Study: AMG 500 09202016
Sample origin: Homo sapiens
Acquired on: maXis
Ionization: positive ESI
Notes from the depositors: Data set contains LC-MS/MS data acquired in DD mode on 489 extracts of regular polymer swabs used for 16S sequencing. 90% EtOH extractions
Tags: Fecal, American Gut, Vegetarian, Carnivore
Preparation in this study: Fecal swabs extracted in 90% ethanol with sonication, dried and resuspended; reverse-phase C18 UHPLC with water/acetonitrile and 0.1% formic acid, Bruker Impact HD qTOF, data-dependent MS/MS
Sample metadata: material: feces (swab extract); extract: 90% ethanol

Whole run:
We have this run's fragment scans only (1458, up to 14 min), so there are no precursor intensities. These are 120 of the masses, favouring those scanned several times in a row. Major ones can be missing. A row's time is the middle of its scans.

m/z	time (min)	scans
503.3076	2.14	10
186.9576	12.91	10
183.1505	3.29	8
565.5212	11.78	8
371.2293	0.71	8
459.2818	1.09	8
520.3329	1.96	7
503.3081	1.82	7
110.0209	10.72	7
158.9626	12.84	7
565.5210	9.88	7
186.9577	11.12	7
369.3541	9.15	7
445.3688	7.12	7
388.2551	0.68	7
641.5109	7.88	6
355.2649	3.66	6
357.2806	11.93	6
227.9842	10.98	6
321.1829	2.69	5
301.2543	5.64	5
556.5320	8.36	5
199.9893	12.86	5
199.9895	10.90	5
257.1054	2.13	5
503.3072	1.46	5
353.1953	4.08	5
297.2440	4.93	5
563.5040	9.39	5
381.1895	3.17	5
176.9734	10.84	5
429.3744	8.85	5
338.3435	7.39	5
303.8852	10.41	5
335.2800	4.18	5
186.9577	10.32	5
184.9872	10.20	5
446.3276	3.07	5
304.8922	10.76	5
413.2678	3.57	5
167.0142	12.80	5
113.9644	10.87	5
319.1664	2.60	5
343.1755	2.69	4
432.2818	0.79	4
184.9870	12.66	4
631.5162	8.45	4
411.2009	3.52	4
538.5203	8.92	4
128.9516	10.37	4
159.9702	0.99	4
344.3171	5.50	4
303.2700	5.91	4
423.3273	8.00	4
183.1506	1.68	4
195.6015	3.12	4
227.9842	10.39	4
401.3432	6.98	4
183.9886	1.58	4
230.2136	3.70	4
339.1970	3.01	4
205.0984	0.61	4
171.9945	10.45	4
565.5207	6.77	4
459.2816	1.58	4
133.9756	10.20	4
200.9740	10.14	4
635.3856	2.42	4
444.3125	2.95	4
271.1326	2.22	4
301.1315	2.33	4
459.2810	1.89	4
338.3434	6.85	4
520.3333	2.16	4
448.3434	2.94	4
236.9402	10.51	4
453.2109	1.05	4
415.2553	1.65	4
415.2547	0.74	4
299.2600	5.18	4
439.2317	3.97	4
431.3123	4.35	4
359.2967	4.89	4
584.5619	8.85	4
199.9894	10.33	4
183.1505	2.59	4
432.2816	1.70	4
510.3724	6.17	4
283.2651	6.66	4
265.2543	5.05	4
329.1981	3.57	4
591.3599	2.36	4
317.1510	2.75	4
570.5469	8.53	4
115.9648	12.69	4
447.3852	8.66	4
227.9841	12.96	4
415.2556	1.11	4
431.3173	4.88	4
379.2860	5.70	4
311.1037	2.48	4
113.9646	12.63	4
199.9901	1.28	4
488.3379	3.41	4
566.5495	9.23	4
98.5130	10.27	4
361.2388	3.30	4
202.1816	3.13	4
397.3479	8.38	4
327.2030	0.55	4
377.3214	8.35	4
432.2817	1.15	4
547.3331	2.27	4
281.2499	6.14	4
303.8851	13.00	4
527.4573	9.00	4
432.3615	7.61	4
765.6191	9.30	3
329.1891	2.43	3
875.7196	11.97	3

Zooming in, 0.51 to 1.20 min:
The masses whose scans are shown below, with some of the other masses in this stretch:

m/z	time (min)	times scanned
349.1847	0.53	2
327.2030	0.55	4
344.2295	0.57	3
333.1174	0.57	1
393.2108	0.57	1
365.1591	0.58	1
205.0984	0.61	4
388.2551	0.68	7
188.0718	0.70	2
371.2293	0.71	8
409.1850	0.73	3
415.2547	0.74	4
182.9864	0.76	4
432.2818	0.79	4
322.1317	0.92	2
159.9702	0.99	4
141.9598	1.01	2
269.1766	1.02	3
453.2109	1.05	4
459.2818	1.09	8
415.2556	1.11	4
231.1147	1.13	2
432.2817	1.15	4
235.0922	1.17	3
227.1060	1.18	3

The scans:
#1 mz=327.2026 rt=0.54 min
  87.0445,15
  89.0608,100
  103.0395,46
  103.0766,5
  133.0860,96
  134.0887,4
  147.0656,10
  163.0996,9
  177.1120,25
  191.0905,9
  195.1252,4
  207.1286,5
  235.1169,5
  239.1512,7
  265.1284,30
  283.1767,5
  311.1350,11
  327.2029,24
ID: Ion formula C14H31O8+; adduct and structure open. This scan alone may not settle the call. (p = 0.93).
Assigned peaks:
  m/z 327.2029 precursor
  m/z 283.1767 C12H27O7+ (C2H4O lost)
  m/z 265.1284 C11H21O7+
  m/z 239.1512 C10H23O6+ (C4H8O2 lost)
  m/z 177.1120 C8H17O4+ (C6H14O4 lost)
  m/z 147.0656 C6H11O4+
  m/z 133.0860 C6H13O3+ (C8H18O5 lost)
  m/z 103.0766 C5H11O2+
  m/z 103.0395 C4H7O3+
  m/z 89.0608 C4H9O2+
  m/z 87.0445 C4H7O2+

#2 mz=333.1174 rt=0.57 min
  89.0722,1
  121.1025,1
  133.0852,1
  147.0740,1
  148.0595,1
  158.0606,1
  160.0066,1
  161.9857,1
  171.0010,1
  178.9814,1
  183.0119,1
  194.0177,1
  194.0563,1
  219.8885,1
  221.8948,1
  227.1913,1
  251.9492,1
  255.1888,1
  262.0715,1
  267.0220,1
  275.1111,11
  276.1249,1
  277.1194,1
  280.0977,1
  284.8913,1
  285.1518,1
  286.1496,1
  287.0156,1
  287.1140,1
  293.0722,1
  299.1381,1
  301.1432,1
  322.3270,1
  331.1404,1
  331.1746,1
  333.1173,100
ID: Losses from the precursor: CH2O2 to 287.1140. Small ions: 121.1025 C9H13+, 89.0722 C3H9N2O+. No confident formula. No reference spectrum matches.

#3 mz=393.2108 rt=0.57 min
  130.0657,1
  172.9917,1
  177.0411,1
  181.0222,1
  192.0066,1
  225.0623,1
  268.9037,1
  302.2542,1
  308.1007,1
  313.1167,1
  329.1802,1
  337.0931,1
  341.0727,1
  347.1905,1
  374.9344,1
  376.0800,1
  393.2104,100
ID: Best ion formula, uncertain: C16H34NaO9+. Another ion of the same compound would help confirm this.

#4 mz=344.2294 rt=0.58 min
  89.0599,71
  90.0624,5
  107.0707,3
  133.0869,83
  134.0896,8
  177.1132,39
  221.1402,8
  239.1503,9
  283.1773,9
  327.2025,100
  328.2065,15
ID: heptaethylene glycol, OCCOCCOCCOCCOCCOCCOCCO or a close isomer (C14H30O8, [M+NH4]+). (p = 0.97). Class: Organooxygen compounds.
Assigned peaks:
  m/z 327.2025 C14H31O8+ (NH3 lost)
  m/z 283.1773 C12H27O7+ (C2H7NO lost)
  m/z 239.1503 C10H23O6+ (C4H11NO2 lost)
  m/z 177.1132 C8H17O4+
  m/z 133.0869 C6H13O3+
  m/z 89.0599 C4H9O2+
Candidates for C14H30O8 [M+NH4]+, with the chance of each:
  heptaethylene glycol, OCCOCCOCCOCCOCCOCCOCCO: 47%
  none of these: 53%

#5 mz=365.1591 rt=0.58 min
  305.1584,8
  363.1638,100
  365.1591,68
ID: Elutes with scan 4, and together they fit one molecule, C14H30O8, as [M+NH4]+ there and [M+K]+ here. That would make the ion C14H30KO8+.

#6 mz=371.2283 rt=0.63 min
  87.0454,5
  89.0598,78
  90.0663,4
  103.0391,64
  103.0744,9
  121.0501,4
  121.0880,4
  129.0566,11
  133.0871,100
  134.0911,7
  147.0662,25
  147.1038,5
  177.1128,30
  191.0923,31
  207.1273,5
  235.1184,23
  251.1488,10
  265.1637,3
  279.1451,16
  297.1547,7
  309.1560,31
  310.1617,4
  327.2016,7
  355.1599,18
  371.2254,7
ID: [M+H]+ of C16H34O9, probably Octaethylene glycol, OCCOCCOCCOCCOCCOCCOCCOCCO. (p = 0.84). Class: Organooxygen compounds.
Assigned peaks:
  m/z 371.2254 precursor
  m/z 327.2016 C14H31O8+ (C2H4O lost)
  m/z 309.1560 C13H25O8+
  m/z 297.1547 C12H25O8+ (C4H10O lost)
  m/z 251.1488 C11H23O6+ (C5H12O3 lost)
  m/z 191.0923 C8H15O5+
  m/z 177.1128 C8H17O4+ (C8H18O5 lost)
  m/z 147.1038 C7H15O3+
  m/z 147.0662 C6H11O4+
  m/z 133.0871 C6H13O3+
  m/z 129.0566 C6H9O3+
  m/z 121.0880 C5H13O3+
  m/z 103.0391 C4H7O3+
  m/z 89.0598 C4H9O2+
  m/z 87.0454 C4H7O2+
Candidates for C16H34O9 [M+H]+, with the chance of each:
  Octaethylene glycol, OCCOCCOCCOCCOCCOCCOCCOCCO: 84%
  none of these: 16%

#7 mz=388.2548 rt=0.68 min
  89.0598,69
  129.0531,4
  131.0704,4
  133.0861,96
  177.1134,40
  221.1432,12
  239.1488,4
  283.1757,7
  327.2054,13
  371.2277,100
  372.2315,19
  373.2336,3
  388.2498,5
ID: Comes out with scan 6, and the two masses fit one molecule, C16H34O9, as [M+H]+ there and [M+NH4]+ here. [M+NH4]+ of C16H34O9, probably Octaethylene glycol, OCCOCCOCCOCCOCCOCCOCCOCCO. (p = 0.90). Class: Organooxygen compounds.
Assigned peaks:
  m/z 371.2277 C16H35O9+ (NH3 lost)
  m/z 327.2054 C14H31O8+ (C2H7NO lost)
  m/z 283.1757 C12H27O7+ (C4H11NO2 lost)
  m/z 239.1488 C10H23O6+ (C6H15NO3 lost)
  m/z 177.1134 C8H17O4+
  m/z 133.0861 C6H13O3+
  m/z 131.0704 C6H11O3+
  m/z 89.0598 C4H9O2+
Candidates for C16H34O9 [M+NH4]+, with the chance of each:
  Octaethylene glycol, OCCOCCOCCOCCOCCOCCOCCOCCO: 90%
  none of these: 10%

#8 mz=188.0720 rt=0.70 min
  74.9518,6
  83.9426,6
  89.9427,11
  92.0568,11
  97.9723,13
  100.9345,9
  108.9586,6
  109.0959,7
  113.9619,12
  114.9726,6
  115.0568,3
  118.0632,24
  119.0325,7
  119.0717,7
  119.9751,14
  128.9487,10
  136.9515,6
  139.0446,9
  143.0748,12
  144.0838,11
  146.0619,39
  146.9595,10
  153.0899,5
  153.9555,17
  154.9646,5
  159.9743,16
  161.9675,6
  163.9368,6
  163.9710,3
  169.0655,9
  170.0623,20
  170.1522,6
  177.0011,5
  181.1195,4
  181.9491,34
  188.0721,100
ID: Best ion formula, uncertain: C11H10NO2+.

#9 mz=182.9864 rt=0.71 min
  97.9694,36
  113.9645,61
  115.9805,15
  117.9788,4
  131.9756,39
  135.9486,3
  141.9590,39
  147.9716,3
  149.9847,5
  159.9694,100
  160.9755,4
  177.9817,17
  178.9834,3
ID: Likely inorganic or metal-containing ion. (p = 0.80)

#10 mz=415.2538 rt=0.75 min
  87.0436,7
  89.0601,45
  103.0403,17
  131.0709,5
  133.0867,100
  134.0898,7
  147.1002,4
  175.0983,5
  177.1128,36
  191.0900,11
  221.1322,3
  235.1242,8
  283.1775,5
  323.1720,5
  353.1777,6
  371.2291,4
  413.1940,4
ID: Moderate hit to Nonaethylene glycol, OCCOCCOCCOCCOCCOCCOCCOCCOCCO; C18H38O10 as [M+H]+. The formula is firmer than the structure. (Organooxygen compounds).
Assigned peaks:
  m/z 371.2291 C16H35O9+ (C2H4O lost)
  m/z 283.1775 C12H27O7+ (C6H12O3 lost)
  m/z 177.1128 C8H17O4+
  m/z 175.0983 C8H15O4+
  m/z 133.0867 C6H13O3+
  m/z 131.0709 C6H11O3+
  m/z 89.0601 C4H9O2+
  m/z 87.0436 C4H7O2+

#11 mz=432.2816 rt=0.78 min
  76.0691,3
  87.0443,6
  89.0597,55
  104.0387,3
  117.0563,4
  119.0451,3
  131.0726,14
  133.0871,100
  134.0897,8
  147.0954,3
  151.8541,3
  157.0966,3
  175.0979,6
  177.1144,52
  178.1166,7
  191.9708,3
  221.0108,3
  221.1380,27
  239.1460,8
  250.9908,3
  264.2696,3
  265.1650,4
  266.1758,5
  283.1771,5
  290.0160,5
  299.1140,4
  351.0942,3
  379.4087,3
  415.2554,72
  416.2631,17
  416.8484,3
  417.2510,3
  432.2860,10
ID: Appears at about the same time as scan 10, and together they fit one molecule, C18H38O10, as [M+H]+ there and [M+NH4]+ here. [M+NH4]+ of C18H38O10, probably Nonaethylene glycol, OCCOCCOCCOCCOCCOCCOCCOCCOCCO. (p = 0.83). Class: Organooxygen compounds.
Assigned peaks:
  m/z 432.2860 precursor
  m/z 415.2554 C18H39O10+ (NH3 lost)
  m/z 283.1771 C12H27O7+ (C6H15NO3 lost)
  m/z 221.1380 C10H21O5+
  m/z 177.1144 C8H17O4+
  m/z 175.0979 C8H15O4+
  m/z 133.0871 C6H13O3+
  m/z 117.0563 C5H9O3+
  m/z 89.0597 C4H9O2+
  m/z 87.0443 C4H7O2+
Candidates for C18H38O10 [M+NH4]+, with the chance of each:
  Nonaethylene glycol, OCCOCCOCCOCCOCCOCCOCCOCCOCCO: 83%
  none of these: 17%

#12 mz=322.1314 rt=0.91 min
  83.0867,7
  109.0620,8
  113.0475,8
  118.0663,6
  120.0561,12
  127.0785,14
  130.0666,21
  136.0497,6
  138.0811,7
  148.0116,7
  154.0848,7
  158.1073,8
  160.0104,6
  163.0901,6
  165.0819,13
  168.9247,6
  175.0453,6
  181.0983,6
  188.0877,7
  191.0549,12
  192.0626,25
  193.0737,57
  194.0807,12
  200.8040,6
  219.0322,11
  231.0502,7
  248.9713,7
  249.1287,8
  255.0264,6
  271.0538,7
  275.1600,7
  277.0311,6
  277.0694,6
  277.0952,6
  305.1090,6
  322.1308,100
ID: [M+H]+ of C17H15N5O2, probably 11S-(-)-penilloid A, O=C1NC(Cc2c[nH]c3ccccc23)C(=O)NC1=Cc1cnc[nH]1.

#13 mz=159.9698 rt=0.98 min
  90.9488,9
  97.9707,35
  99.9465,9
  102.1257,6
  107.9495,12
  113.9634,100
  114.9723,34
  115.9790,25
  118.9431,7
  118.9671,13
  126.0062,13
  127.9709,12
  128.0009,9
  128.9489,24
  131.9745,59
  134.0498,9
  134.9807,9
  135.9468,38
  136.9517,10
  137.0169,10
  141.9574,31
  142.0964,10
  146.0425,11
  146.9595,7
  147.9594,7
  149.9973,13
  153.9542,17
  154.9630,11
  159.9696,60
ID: Best ion formula, uncertain: C4H2NO4S+. This scan alone may not settle the call.

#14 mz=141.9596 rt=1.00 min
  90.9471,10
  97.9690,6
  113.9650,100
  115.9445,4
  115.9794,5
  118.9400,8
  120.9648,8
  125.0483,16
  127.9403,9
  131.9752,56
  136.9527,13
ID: Likely inorganic or metal-containing ion. (p = 0.80)

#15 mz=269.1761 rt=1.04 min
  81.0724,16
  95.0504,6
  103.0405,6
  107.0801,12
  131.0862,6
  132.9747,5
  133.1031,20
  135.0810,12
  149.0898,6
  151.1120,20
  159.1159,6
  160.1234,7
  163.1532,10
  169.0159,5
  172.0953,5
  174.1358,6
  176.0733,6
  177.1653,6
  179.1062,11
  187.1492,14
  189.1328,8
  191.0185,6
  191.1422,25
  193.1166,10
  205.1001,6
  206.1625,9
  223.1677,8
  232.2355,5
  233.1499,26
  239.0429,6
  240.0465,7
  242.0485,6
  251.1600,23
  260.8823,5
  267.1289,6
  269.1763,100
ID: Best ion formula, uncertain: C15H25O4+.

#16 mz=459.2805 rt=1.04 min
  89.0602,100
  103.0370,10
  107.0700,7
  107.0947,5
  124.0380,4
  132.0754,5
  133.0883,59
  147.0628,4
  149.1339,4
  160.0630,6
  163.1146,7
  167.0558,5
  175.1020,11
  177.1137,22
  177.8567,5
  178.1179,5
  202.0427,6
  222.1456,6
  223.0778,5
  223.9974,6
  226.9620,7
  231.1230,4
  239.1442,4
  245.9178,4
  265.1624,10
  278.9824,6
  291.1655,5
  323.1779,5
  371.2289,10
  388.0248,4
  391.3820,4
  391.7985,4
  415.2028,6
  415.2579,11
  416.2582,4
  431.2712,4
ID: [M+H]+ of C20H42O11, probably decaethylene glycol, OCCOCCOCCOCCOCCOCCOCCOCCOCCOCCO. (p = 0.79). Class: Organooxygen compounds.
Assigned peaks:
  m/z 415.2579 C18H39O10+ (C2H4O lost)
  m/z 371.2289 C16H35O9+ (C4H8O2 lost)
  m/z 239.1442 C17H19O+
  m/z 177.1137 C8H17O4+
  m/z 167.0558 C5H11O6+
  m/z 107.0700 C4H11O3+
  m/z 89.0602 C4H9O2+
Candidates for C20H42O11 [M+H]+, with the chance of each:
  decaethylene glycol, OCCOCCOCCOCCOCCOCCOCCOCCOCCOCCO: 79%
  none of these: 21%

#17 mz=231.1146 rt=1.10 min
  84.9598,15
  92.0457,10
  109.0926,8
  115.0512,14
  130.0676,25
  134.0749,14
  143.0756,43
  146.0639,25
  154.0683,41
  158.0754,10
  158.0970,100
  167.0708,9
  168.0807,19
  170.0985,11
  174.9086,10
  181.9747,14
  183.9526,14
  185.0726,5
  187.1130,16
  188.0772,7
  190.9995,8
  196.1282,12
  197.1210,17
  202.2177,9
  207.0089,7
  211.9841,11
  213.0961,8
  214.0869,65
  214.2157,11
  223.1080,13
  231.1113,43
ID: C13H15N2O2+; most likely C13H14N2O2 as [M+H]+. No structure assigned.

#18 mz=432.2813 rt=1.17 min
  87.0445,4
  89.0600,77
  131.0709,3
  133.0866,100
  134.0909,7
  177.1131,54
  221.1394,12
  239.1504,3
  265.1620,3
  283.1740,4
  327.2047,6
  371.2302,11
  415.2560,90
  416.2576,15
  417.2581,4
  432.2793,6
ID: [M+NH4]+ of C18H38O10, probably Nonaethylene glycol, OCCOCCOCCOCCOCCOCCOCCOCCOCCO. (p = 0.86). Class: Organooxygen compounds.
Assigned peaks:
  m/z 432.2793 precursor
  m/z 415.2560 C18H39O10+ (NH3 lost)
  m/z 371.2302 C16H35O9+ (C2H7NO lost)
  m/z 327.2047 C14H31O8+ (C4H11NO2 lost)
  m/z 221.1394 C10H21O5+
  m/z 177.1131 C8H17O4+
  m/z 133.0866 C6H13O3+
  m/z 89.0600 C4H9O2+
Candidates for C18H38O10 [M+NH4]+, with the chance of each:
  Nonaethylene glycol, OCCOCCOCCOCCOCCOCCOCCOCCOCCO: 86%
  none of these: 14%

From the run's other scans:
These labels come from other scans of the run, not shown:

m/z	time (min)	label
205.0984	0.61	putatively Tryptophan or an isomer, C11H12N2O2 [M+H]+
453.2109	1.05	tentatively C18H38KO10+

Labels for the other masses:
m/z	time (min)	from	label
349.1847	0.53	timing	probably [M+Na]+ of the molecule that gives 344.2295 (heptaethylene glycol or an isomer), usually a lab contaminant
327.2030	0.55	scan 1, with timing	probably [M+H]+ of the molecule that gives 344.2295 (heptaethylene glycol or an isomer), usually a lab contaminant
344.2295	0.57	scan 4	heptaethylene glycol or an isomer, C14H30O8 [M+NH4]+, usually a lab contaminant
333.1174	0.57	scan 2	unknown
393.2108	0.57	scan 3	tentatively C16H34NaO9+
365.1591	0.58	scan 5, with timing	probably [M+K]+ of the molecule that gives 344.2295 (heptaethylene glycol or an isomer), usually a lab contaminant
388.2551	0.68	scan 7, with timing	probably [M+NH4]+ of the molecule that gives 371.2293 (likely Octaethylene glycol), usually a lab contaminant
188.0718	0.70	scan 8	tentatively C11H10NO2+
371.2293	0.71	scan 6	likely Octaethylene glycol, C16H34O9 [M+H]+, usually a lab contaminant
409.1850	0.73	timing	probably [M+K]+ of the molecule that gives 371.2293 (likely Octaethylene glycol), usually a lab contaminant
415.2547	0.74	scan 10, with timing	probably [M+H]+ of the molecule that gives 432.2818 (likely Nonaethylene glycol), usually a lab contaminant
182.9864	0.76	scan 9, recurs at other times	probably an inorganic or metal-containing ion (perhaps background, or a peak's tail)
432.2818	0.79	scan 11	likely Nonaethylene glycol, C18H38O10 [M+NH4]+, usually a lab contaminant
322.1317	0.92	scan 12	likely 11S-(-)-penilloid A, C17H15N5O2 [M+H]+
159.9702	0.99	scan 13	tentatively C4H2NO4S+
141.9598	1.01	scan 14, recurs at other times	probably an inorganic or metal-containing ion (perhaps background, or a peak's tail)
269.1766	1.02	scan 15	tentatively C15H25O4+
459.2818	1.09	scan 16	likely decaethylene glycol, C20H42O11 [M+H]+, usually a lab contaminant
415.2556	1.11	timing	probably [M+H]+ of the molecule that gives 432.2817 (likely Nonaethylene glycol), usually a lab contaminant
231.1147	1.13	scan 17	probably C13H14N2O2 [M+H]+
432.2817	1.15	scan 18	likely Nonaethylene glycol, C18H38O10 [M+NH4]+, usually a lab contaminant
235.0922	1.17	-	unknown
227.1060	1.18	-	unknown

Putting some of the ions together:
- At 0.57 min, 4 masses probably come from one molecule, heptaethylene glycol or an isomer (C14H30O8), usually a lab contaminant: 344.2295 [M+NH4]+, 327.2030 [M+H]+, 349.1847 [M+Na]+ and 365.1591 [M+K]+.
- At 0.71 min, 3 masses probably come from one molecule, likely Octaethylene glycol (C16H34O9), usually a lab contaminant: 371.2293 [M+H]+, 388.2551 [M+NH4]+ and 409.1850 [M+K]+.
- At 0.79 min, 2 masses probably come from one molecule, likely Nonaethylene glycol (C18H38O10), usually a lab contaminant: 432.2818 [M+NH4]+ and 415.2547 [M+H]+.
- At 1.15 min, 2 masses probably come from one molecule, likely Nonaethylene glycol (C18H38O10), usually a lab contaminant: 432.2817 [M+NH4]+ and 415.2556 [M+H]+.